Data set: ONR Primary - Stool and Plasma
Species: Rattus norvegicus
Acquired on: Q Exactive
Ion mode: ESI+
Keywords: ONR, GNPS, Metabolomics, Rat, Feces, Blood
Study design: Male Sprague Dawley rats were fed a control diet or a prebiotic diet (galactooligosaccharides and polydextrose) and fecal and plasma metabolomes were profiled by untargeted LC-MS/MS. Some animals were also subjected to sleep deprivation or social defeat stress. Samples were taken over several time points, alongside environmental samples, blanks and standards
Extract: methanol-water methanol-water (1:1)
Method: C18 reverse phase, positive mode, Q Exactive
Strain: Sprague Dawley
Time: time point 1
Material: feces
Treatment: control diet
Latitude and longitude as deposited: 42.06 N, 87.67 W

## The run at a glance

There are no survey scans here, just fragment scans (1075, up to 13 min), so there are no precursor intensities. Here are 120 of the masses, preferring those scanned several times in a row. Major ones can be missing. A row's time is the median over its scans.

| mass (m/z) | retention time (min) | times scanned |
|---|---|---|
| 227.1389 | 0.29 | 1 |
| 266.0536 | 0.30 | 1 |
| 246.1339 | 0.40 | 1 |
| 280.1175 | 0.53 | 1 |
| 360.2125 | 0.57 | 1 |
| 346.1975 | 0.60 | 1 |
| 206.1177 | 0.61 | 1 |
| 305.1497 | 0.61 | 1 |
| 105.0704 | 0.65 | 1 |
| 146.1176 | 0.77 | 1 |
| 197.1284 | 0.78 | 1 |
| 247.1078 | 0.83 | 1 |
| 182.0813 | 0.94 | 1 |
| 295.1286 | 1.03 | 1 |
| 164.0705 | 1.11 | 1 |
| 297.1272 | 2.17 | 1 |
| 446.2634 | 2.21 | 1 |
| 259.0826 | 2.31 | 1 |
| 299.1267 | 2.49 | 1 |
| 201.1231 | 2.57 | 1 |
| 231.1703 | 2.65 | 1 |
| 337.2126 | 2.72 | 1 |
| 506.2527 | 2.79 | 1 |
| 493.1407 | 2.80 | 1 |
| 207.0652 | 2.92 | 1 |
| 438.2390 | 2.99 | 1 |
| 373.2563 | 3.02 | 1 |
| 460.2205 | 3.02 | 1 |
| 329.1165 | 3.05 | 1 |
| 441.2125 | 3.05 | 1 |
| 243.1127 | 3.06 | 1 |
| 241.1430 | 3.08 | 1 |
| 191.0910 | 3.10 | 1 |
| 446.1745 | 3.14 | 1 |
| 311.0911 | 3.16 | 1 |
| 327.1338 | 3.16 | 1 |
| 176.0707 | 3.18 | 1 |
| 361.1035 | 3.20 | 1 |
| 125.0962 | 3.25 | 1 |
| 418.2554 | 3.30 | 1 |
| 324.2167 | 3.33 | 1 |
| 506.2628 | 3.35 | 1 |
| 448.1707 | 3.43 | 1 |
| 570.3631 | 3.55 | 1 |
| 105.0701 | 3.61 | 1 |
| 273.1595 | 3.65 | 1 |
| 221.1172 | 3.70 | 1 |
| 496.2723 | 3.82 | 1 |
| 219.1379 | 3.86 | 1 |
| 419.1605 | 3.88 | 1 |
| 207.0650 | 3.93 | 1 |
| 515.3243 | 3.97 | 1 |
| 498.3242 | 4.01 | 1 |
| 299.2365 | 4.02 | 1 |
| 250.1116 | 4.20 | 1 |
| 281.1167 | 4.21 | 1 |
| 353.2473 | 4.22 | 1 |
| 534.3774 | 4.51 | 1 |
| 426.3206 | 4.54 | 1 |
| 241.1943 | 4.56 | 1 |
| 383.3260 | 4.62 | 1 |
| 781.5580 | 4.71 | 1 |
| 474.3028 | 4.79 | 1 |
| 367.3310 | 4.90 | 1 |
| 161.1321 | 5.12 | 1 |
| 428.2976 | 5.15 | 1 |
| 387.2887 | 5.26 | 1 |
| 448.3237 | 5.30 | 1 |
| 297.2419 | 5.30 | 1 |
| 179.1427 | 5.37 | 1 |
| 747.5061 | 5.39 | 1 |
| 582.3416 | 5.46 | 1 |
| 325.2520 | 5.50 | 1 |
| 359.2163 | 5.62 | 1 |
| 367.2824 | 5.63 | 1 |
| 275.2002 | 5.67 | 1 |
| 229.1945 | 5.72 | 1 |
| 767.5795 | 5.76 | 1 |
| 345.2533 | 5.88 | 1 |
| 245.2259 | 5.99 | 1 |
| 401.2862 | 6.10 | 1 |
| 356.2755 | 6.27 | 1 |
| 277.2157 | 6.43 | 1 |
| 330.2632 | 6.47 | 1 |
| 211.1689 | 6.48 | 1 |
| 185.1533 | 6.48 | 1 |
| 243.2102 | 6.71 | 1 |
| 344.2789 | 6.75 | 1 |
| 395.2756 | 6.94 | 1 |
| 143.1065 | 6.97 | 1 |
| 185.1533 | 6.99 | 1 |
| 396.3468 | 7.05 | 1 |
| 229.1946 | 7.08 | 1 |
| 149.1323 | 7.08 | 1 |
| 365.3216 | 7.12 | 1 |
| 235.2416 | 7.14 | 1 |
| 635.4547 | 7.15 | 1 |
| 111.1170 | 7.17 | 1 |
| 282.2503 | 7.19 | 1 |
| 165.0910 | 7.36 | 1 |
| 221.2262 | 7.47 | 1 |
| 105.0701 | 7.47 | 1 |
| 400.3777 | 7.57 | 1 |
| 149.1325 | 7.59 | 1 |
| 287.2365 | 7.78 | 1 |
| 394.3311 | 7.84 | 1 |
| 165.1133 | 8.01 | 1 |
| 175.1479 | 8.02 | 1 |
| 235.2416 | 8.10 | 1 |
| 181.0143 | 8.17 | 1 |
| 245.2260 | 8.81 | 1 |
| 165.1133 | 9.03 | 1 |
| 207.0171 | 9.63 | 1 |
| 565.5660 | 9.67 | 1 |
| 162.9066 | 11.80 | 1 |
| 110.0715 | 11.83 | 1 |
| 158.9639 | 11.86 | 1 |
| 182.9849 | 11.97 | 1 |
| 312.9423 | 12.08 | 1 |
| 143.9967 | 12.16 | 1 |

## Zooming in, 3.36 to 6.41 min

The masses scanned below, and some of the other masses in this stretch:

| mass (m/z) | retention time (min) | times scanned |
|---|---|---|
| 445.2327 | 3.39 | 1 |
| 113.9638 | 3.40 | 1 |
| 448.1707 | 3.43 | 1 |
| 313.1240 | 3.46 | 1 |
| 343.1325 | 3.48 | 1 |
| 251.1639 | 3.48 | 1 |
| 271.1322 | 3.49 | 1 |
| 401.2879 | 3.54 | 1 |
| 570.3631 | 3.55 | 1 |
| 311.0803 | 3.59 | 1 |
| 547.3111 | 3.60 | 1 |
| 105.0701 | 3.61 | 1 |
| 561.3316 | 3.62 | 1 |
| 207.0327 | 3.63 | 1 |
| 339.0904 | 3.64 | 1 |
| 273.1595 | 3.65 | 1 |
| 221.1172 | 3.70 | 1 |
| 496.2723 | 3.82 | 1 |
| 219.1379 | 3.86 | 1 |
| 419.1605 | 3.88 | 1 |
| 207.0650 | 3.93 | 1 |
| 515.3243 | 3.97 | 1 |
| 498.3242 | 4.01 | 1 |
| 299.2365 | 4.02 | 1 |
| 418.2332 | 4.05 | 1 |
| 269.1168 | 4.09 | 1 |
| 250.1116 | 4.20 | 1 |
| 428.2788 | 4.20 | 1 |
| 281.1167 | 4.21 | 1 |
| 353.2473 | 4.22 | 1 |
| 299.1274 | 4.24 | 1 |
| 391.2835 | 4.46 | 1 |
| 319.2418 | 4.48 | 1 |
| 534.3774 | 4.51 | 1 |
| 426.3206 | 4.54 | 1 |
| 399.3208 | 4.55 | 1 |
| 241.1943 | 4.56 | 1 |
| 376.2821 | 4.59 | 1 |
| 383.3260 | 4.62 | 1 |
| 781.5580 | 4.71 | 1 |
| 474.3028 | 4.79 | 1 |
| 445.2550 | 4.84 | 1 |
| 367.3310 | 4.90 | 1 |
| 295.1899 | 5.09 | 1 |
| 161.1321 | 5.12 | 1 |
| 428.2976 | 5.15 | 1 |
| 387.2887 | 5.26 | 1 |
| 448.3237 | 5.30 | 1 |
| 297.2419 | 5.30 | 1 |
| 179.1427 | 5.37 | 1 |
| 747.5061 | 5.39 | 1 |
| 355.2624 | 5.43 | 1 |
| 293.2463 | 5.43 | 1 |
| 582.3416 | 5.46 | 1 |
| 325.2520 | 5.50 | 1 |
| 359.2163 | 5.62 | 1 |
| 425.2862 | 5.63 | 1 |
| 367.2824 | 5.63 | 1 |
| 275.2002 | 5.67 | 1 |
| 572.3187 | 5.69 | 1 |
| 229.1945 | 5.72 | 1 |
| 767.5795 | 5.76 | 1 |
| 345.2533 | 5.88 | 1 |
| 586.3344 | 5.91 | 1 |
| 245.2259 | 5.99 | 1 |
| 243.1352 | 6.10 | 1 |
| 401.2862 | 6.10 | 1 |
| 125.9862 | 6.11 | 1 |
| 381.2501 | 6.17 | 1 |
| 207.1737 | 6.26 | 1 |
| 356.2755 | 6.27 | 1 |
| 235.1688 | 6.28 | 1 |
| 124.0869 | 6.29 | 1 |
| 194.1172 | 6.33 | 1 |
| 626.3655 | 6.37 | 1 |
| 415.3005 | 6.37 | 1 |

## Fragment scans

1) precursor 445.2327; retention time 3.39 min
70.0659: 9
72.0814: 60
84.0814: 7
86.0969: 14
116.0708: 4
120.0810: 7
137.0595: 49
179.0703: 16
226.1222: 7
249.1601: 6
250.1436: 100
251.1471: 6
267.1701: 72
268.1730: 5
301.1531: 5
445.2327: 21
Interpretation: [M+H]+ of C24H32N2O6; best candidate, uncertain: JBIR-94, COc1cc(CCC(=O)NCCCCNC(=O)CCc2ccc(O)c(OC)c2)ccc1O. (p = 0.68). Likely class: Phenols.
Possible structures for C24H32N2O6 [M+H]+ (probability):
0.68 JBIR-94, COc1cc(CCC(=O)NCCCCNC(=O)CCc2ccc(O)c(OC)c2)ccc1O
0.32 something else
Peak assignments:
70.0659: C4H8N+
72.0814: C4H10N+
84.0814: C5H10N+
86.0969: C5H12N+
116.0708: C5H10NO2+
120.0810: C8H10N+
137.0595: C8H9O2+
179.0703: C10H11O3+
226.1222: C15H16NO+
249.1601: C14H21N2O2+
250.1436: C14H20NO3+
267.1701: C14H23N2O3+
445.2327: precursor

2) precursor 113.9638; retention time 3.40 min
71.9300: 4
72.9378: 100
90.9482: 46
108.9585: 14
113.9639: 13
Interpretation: Reads as iron adduct ion (FeC2H4NO+). (p = 0.97)

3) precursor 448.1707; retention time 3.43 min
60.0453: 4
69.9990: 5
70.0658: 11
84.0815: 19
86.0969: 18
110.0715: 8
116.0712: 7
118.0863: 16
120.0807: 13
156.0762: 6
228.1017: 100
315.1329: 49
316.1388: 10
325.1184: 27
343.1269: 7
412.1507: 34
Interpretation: Mass differences fit 2 H2O to 412.1507. Tentative formulas, best first: C21H26N3O8+ 0.85. The first would be C21H25N3O8 as [M+H]+. If C21H26N3O8+: fragment formulas: 412.1507 C21H22N3O6+, 325.1184 C18H17N2O4+, 228.1017 C14H14NO2+, 156.0762 C6H10N3O2+, 120.0807 C8H10N+, 118.0863 C5H12NO2+, 116.0712 C5H10NO2+, 110.0715 C5H8N3+, 86.0969 C5H12N+, 84.0815 C5H10N+, 70.0658 C4H8N+, 60.0453 C2H6NO+.

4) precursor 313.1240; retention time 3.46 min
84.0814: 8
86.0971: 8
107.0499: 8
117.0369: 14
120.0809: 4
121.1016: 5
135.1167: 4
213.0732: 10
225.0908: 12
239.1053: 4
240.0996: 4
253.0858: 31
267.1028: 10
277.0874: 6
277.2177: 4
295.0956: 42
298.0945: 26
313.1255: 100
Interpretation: By mass alone: 135.1167 C10H15+, 121.1016 C9H13+, 107.0499 C7H7O+, 86.0971 C5H12N+, 84.0814 C5H10N+. Possible markers: 86.0971 (leucine or isoleucine immonium), 84.0814 (lysine or pipecolate immonium).

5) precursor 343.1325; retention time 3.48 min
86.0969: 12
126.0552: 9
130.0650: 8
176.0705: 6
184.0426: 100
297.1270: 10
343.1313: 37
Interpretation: Best ion formula, uncertain: C15H23N2O5S+. (p = 0.66).
Peak assignments:
86.0969: C5H12N+
126.0552: C6H8NO2+
130.0650: C9H8N+
176.0705: C10H10NO2+
184.0426: C8H10NO2S+
297.1270: C14H21N2O3S+
343.1313: precursor

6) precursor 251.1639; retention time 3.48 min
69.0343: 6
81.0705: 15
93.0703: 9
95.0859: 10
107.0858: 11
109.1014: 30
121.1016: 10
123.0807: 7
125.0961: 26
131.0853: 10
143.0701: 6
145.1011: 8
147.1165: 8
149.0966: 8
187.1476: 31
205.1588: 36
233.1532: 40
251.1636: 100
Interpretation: Mass differences fit H2O to 233.1532, CH2O2 to 205.1588, CH2O2 + H2O to 187.1476. By mass alone: 149.0966 C10H13O+, 147.1165 C11H15+, 145.1011 C11H13+, 143.0701 C7H11O3+, 131.0853 C10H11+, 125.0961 C8H13O+, 123.0807 C8H11O+, 121.1016 C9H13+, 109.1014 C8H13+, 107.0858 C8H11+, 95.0859 C7H11+, 93.0703 C7H9+, 81.0705 C6H9+.

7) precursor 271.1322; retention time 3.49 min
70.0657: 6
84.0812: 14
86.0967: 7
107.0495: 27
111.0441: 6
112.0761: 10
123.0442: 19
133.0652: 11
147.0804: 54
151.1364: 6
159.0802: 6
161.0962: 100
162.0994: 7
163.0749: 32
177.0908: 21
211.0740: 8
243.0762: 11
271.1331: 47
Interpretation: By mass alone: 123.0442 C7H7O2+, 112.0761 C6H10NO+, 111.0441 C6H7O2+, 107.0495 C7H7O+, 86.0967 C5H12N+, 84.0812 C5H10N+, 70.0657 C4H8N+.

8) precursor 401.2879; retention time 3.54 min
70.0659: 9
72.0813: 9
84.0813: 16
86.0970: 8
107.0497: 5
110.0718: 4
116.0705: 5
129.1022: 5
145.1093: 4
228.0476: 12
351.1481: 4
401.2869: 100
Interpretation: By mass alone: 129.1022 C6H13N2O+, 116.0705 C5H10NO2+, 110.0718 C5H8N3+, 107.0497 C7H7O+, 86.0970 C5H12N+, 84.0813 C5H10N+, 72.0813 C4H10N+. Possible markers: 110.0718 (histidine immonium), 86.0970 (leucine or isoleucine immonium), 84.0813 (lysine or pipecolate immonium).

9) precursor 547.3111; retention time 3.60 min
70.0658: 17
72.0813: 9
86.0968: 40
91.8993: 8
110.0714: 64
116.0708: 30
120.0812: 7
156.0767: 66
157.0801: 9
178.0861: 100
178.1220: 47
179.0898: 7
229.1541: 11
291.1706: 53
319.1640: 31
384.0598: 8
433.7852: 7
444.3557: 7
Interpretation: Ion C28H43N4O7+, likely [M+H]+ of C28H42N4O7; structure open. This scan alone may not settle the call. (p = 0.88).
Peak assignments:
70.0658: C4H8N+
72.0813: C4H10N+
86.0968: C5H12N+
110.0714: C5H8N3+
116.0708: C5H10NO2+
120.0812: C8H10N+
156.0767: C6H10N3O2+
178.0861: C10H12NO2+
178.1220: C11H16NO+
229.1541: C11H21N2O3+
291.1706: C16H23N2O3+

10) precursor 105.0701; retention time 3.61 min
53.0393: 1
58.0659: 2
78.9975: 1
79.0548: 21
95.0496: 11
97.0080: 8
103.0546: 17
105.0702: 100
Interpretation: Composition C8H9+; not identified further.

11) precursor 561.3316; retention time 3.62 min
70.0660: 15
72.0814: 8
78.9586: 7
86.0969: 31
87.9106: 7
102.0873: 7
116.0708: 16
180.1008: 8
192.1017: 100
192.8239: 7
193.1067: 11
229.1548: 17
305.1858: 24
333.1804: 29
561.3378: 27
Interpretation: By mass alone: 116.0708 C5H10NO2+, 86.0969 C5H12N+, 72.0814 C4H10N+. Possible markers: 86.0969 (leucine or isoleucine immonium). Tentative formulas, best first: C34H45N2O5+ 0.49.

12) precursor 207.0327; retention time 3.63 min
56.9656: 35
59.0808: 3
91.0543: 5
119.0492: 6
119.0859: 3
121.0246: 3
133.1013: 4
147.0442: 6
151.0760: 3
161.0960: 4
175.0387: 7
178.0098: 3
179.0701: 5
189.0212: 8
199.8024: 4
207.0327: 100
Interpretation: Reads as calcium adduct ion (CaC9H11O3+). (p = 0.57)

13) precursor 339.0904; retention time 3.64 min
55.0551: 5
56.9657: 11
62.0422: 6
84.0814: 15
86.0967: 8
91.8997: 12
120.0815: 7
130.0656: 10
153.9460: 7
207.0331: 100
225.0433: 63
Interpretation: Reads as siloxane background ion. (p = 0.95)

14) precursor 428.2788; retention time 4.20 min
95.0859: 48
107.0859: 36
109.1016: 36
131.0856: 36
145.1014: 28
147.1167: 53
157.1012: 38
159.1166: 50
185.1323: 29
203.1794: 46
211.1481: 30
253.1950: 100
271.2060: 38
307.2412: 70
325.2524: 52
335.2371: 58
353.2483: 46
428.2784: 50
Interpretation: [M+H-2H2O]+ of C26H41NO6; a weak lead is Glyco-delta22-omega-muricholic acid, CC(C=CC(=O)NCC(=O)O)C1CCC2C3C(O)C(O)C4CC(O)CCC4(C)C3CCC12C or something close to it. (p = 0.58). Likely class: Steroids and steroid derivatives.
Peak assignments:
95.0859: C7H11+
107.0859: C8H11+
109.1016: C8H13+
131.0856: C10H11+
145.1014: C11H13+
147.1167: C11H15+
157.1012: C12H13+
159.1166: C12H15+
185.1323: C14H17+
203.1794: C15H23+
211.1481: C16H19+
253.1950: C19H25+
271.2060: C19H27O+
325.2524: C23H33O+
335.2371: C24H31O+
353.2483: C24H33O2+
428.2784: precursor

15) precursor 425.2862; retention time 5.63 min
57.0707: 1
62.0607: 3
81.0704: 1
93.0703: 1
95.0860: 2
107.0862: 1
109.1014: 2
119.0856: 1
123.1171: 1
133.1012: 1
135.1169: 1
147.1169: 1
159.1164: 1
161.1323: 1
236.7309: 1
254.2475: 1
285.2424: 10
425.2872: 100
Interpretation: By mass alone: 161.1323 C12H17+, 147.1169 C11H15+, 135.1169 C10H15+, 133.1012 C10H13+, 123.1171 C9H15+, 119.0856 C9H11+, 109.1014 C8H13+, 107.0862 C8H11+, 95.0860 C7H11+, 93.0703 C7H9+, 81.0704 C6H9+, 62.0607 C2H8NO+.

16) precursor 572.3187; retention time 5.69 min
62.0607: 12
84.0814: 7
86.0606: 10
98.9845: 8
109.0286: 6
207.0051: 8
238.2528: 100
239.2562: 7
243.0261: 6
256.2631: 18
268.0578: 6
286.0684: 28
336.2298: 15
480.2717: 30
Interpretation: Tentative formulas, best first: C25H51NO11P+ 0.81; C30H47NNaO8+ 0.17. If C25H51NO11P+: assigned product ions: 480.2717 C22H43NO8P+, 336.2298 C16H35NO4P+, 286.0684 C8H17NO8P+, 268.0578 C8H15NO7P+, 256.2631 C16H34NO+, 243.0261 C6H12O8P+, 238.2528 C16H32N+, 207.0051 C6H8O6P+, 109.0286 C6H5O2+, 98.9845 H4O4P+, 86.0606 C4H8NO+, 84.0814 C5H10N+, 62.0607 C2H8NO+.

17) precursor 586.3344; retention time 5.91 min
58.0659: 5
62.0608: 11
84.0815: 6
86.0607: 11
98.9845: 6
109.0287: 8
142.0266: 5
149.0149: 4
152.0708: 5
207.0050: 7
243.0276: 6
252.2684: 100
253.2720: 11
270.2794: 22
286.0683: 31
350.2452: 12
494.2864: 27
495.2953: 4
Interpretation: By mass alone: 109.0287 C6H5O2+, 86.0607 C4H8NO+, 84.0815 C5H10N+. Tentative formulas, best first: C31H49NNaO8+ 0.13.

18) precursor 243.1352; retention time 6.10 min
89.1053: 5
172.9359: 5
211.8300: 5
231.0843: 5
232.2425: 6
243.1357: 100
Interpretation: Best ion formula, uncertain: C14H20NaO2+. This scan alone may not settle the call.

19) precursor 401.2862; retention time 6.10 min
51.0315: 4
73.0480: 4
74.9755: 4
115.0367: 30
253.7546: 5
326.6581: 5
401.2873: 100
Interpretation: Ion C20H42NaO6+, likely [M+Na]+ of C20H42O6; structure open. This scan alone may not settle the call. (p = 0.80).
Peak assignments:
115.0367: C3H8NaO3+
401.2873: precursor

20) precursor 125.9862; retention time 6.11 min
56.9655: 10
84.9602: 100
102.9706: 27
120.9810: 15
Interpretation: Reads as calcium adduct ion (CaC3H4NO2+). (p = 0.65)

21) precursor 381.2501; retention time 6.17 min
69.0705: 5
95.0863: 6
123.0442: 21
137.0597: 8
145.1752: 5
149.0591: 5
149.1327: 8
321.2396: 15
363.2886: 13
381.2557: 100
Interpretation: By mass alone: 149.1327 C11H17+, 123.0442 C7H7O2+, 69.0705 C5H9+.

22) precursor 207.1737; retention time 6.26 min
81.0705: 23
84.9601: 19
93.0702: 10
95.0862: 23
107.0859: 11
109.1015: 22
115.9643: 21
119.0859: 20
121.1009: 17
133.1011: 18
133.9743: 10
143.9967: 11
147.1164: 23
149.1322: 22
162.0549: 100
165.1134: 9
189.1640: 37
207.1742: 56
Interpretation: Composition C14H23O+; not identified further. (p = 0.98).
Possible structures for C14H22O [M+H]+ (probability):
0.07 delta-Methylionone, CC(=O)C(C)=CC1=C(C)CCCC1(C)C
0.06 CC(C)=CCCC1=CCCC(C)(C=O)C1
0.04 CC1=CC2(C=CC(C)O2)C(C(C)C)CC1
0.83 something else
Peak assignments:
81.0705: C6H9+
93.0702: C7H9+
95.0862: C7H11+
107.0859: C8H11+
109.1015: C8H13+
119.0859: C9H11+
121.1009: C9H13+
133.1011: C10H13+
147.1164: C11H15+
149.1322: C11H17+
189.1640: C14H21+
207.1742: precursor

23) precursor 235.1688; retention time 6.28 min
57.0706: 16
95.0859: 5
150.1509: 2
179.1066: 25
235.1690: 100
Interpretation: Likely 3,5-Ditert-butyl-4-hydroxybenzaldehyde, CC(C)(C)c1cc(C=O)cc(C(C)(C)C)c1O (C15H22O2, [M+H]+). (p = 0.87).
Possible structures for C15H22O2 [M+H]+ (probability):
0.87 3,5-Ditert-butyl-4-hydroxybenzaldehyde, CC(C)(C)c1cc(C=O)cc(C(C)(C)C)c1O
0.06 3,5-Di-tert-butylsalicylaldehyde, CC(C)(C)c1cc(C=O)c(O)c(C(C)(C)C)c1
0.07 something else
Peak assignments:
57.0706: C4H9+ from *C(C)(C)C
95.0859: C7H11+
179.1066: C11H15O2+ from *c1cc(C=O)cc(C(C)(C)C)c1O
235.1690: precursor

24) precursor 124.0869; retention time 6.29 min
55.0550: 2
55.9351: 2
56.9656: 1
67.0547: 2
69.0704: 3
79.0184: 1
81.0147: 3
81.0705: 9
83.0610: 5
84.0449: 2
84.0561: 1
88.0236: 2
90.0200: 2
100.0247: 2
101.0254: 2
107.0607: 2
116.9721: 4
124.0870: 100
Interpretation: Composition C6H10N3+; not identified further.

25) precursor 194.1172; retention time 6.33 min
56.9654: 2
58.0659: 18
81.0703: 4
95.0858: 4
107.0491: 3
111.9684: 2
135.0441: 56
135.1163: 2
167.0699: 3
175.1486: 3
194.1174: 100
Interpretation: [M]+ of C11H16NO2; best candidate, uncertain: (4-carboxyphenyl)methyl-trimethylazanium, C[N+](C)(C)Cc1ccc(C(=O)O)cc1. (p = 0.56).
Possible structures for C11H16NO2 [M]+ (probability):
0.56 (4-carboxyphenyl)methyl-trimethylazanium, C[N+](C)(C)Cc1ccc(C(=O)O)cc1
0.06 (3-carboxyphenyl)methyl-trimethylazanium, C[N+](C)(C)Cc1cccc(C(=O)O)c1
0.38 something else
Peak assignments:
58.0659: C3H8N+
81.0703: C6H9+
95.0858: C7H11+
107.0491: C7H7O+
135.0441: C8H7O2+
135.1163: C10H15+
194.1174: precursor

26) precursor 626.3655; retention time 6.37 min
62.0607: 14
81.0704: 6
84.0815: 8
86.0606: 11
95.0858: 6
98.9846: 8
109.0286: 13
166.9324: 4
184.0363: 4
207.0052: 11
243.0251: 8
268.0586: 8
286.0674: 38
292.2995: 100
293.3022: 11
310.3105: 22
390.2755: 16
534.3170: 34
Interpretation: Best ion formula, uncertain: C29H57NO11P+. (p = 0.57).
Peak assignments:
62.0607: C2H8NO+
81.0704: C6H9+
84.0815: C5H10N+
86.0606: C4H8NO+
95.0858: C7H11+
98.9846: H4O4P+
109.0286: C6H5O2+
184.0363: C4H11NO5P+
207.0052: C6H8O6P+
268.0586: C8H15NO7P+
292.2995: C20H38N+
310.3105: C20H40NO+

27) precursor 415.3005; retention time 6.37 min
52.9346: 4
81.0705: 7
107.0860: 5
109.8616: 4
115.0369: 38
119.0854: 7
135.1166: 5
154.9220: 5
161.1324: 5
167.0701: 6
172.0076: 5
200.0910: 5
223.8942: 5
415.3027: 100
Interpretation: By mass alone: 161.1324 C12H17+, 135.1166 C10H15+, 119.0854 C9H11+, 107.0860 C8H11+, 81.0705 C6H9+.

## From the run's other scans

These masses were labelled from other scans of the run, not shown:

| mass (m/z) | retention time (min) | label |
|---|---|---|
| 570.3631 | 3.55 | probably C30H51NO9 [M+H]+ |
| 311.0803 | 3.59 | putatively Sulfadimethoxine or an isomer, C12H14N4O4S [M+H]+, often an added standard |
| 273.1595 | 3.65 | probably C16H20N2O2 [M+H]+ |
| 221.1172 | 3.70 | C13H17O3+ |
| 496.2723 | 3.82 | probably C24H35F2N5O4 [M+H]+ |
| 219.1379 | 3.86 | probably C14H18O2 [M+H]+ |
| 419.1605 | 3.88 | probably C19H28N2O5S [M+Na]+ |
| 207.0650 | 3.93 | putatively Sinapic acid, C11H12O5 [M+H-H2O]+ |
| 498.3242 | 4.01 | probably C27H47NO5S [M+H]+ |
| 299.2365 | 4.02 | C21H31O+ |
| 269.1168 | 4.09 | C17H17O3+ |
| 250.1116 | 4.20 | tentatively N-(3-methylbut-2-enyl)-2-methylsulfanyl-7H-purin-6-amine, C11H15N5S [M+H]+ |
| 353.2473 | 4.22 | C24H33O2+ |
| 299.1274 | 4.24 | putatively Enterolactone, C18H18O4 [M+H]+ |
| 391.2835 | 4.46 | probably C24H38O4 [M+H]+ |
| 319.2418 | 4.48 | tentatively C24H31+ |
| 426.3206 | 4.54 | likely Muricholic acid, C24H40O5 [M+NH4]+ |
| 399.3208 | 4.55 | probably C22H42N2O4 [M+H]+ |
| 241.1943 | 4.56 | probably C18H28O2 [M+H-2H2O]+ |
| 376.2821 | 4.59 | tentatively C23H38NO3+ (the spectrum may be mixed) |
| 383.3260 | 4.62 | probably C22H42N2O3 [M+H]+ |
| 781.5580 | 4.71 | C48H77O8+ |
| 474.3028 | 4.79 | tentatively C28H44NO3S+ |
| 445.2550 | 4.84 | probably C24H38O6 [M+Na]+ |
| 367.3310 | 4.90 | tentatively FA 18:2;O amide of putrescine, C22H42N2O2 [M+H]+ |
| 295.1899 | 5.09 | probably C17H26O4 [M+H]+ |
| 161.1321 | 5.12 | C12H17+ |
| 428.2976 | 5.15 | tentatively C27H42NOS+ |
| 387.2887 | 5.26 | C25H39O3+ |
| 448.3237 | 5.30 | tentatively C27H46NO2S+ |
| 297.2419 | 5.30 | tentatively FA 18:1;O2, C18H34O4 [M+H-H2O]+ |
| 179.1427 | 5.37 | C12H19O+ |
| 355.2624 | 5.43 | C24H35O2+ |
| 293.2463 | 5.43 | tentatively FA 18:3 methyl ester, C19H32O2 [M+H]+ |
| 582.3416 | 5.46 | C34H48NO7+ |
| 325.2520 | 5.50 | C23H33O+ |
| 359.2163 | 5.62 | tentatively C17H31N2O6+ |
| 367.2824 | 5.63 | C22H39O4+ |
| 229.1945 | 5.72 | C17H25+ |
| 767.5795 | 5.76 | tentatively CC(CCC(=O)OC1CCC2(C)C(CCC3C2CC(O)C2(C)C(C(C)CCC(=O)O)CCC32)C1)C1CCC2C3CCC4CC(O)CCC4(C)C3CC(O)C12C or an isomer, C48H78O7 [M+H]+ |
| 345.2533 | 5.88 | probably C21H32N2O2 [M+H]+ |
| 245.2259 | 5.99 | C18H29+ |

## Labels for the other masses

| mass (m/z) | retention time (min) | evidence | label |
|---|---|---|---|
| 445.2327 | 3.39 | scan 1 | tentatively JBIR-94, C24H32N2O6 [M+H]+ |
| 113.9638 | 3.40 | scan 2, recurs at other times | probably an iron adduct ion (perhaps background, or a peak's tail) |
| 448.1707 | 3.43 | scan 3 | unknown |
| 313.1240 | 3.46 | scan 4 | unknown |
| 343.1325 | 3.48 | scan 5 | tentatively C15H23N2O5S+ |
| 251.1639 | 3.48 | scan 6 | unknown |
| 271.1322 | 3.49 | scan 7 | unknown |
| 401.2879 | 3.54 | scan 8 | unknown |
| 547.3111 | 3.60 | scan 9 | probably C28H42N4O7 [M+H]+ |
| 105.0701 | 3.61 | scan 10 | probably C8H9+ |
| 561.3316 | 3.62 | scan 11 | unknown |
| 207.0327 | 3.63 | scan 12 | probably a calcium adduct ion |
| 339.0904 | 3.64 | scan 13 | probably a siloxane background ion |
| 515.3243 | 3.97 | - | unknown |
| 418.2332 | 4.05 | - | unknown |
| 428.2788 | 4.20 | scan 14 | tentatively Glyco-delta22-omega-muricholic acid or an isomer, C26H41NO6 [M+H-2H2O]+ |
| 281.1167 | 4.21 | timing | probably [M+H-H2O]+ of the molecule that gives 299.1274 (putatively Enterolactone) |
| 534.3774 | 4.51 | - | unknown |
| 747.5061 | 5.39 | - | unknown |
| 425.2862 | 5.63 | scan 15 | unknown |
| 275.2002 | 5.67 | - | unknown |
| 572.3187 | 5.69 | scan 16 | unknown |
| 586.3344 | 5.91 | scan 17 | unknown |
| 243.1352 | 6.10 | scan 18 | tentatively C14H20NaO2+ |
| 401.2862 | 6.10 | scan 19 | probably C20H42O6 [M+Na]+ |
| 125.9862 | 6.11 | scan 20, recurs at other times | probably a calcium adduct ion (perhaps background, or a peak's tail) |
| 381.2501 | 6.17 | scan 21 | unknown |
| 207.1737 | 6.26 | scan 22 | C14H23O+ |
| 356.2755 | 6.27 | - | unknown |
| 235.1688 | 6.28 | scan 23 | likely 3,5-Ditert-butyl-4-hydroxybenzaldehyde, C15H22O2 [M+H]+, usually a lab contaminant |
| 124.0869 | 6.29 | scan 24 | probably C6H10N3+ |
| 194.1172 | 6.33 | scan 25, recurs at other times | tentatively (4-carboxyphenyl)methyl-trimethylazanium, C11H16NO2 [M]+, usually a lab contaminant (perhaps background, or a peak's tail) |
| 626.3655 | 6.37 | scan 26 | tentatively C29H57NO11P+ |
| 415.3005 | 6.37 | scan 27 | unknown |

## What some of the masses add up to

- At 4.24 min, 2 masses probably come from one molecule, putatively Enterolactone (C18H18O4): 299.1274 [M+H]+ and 281.1167 [M+H-H2O]+.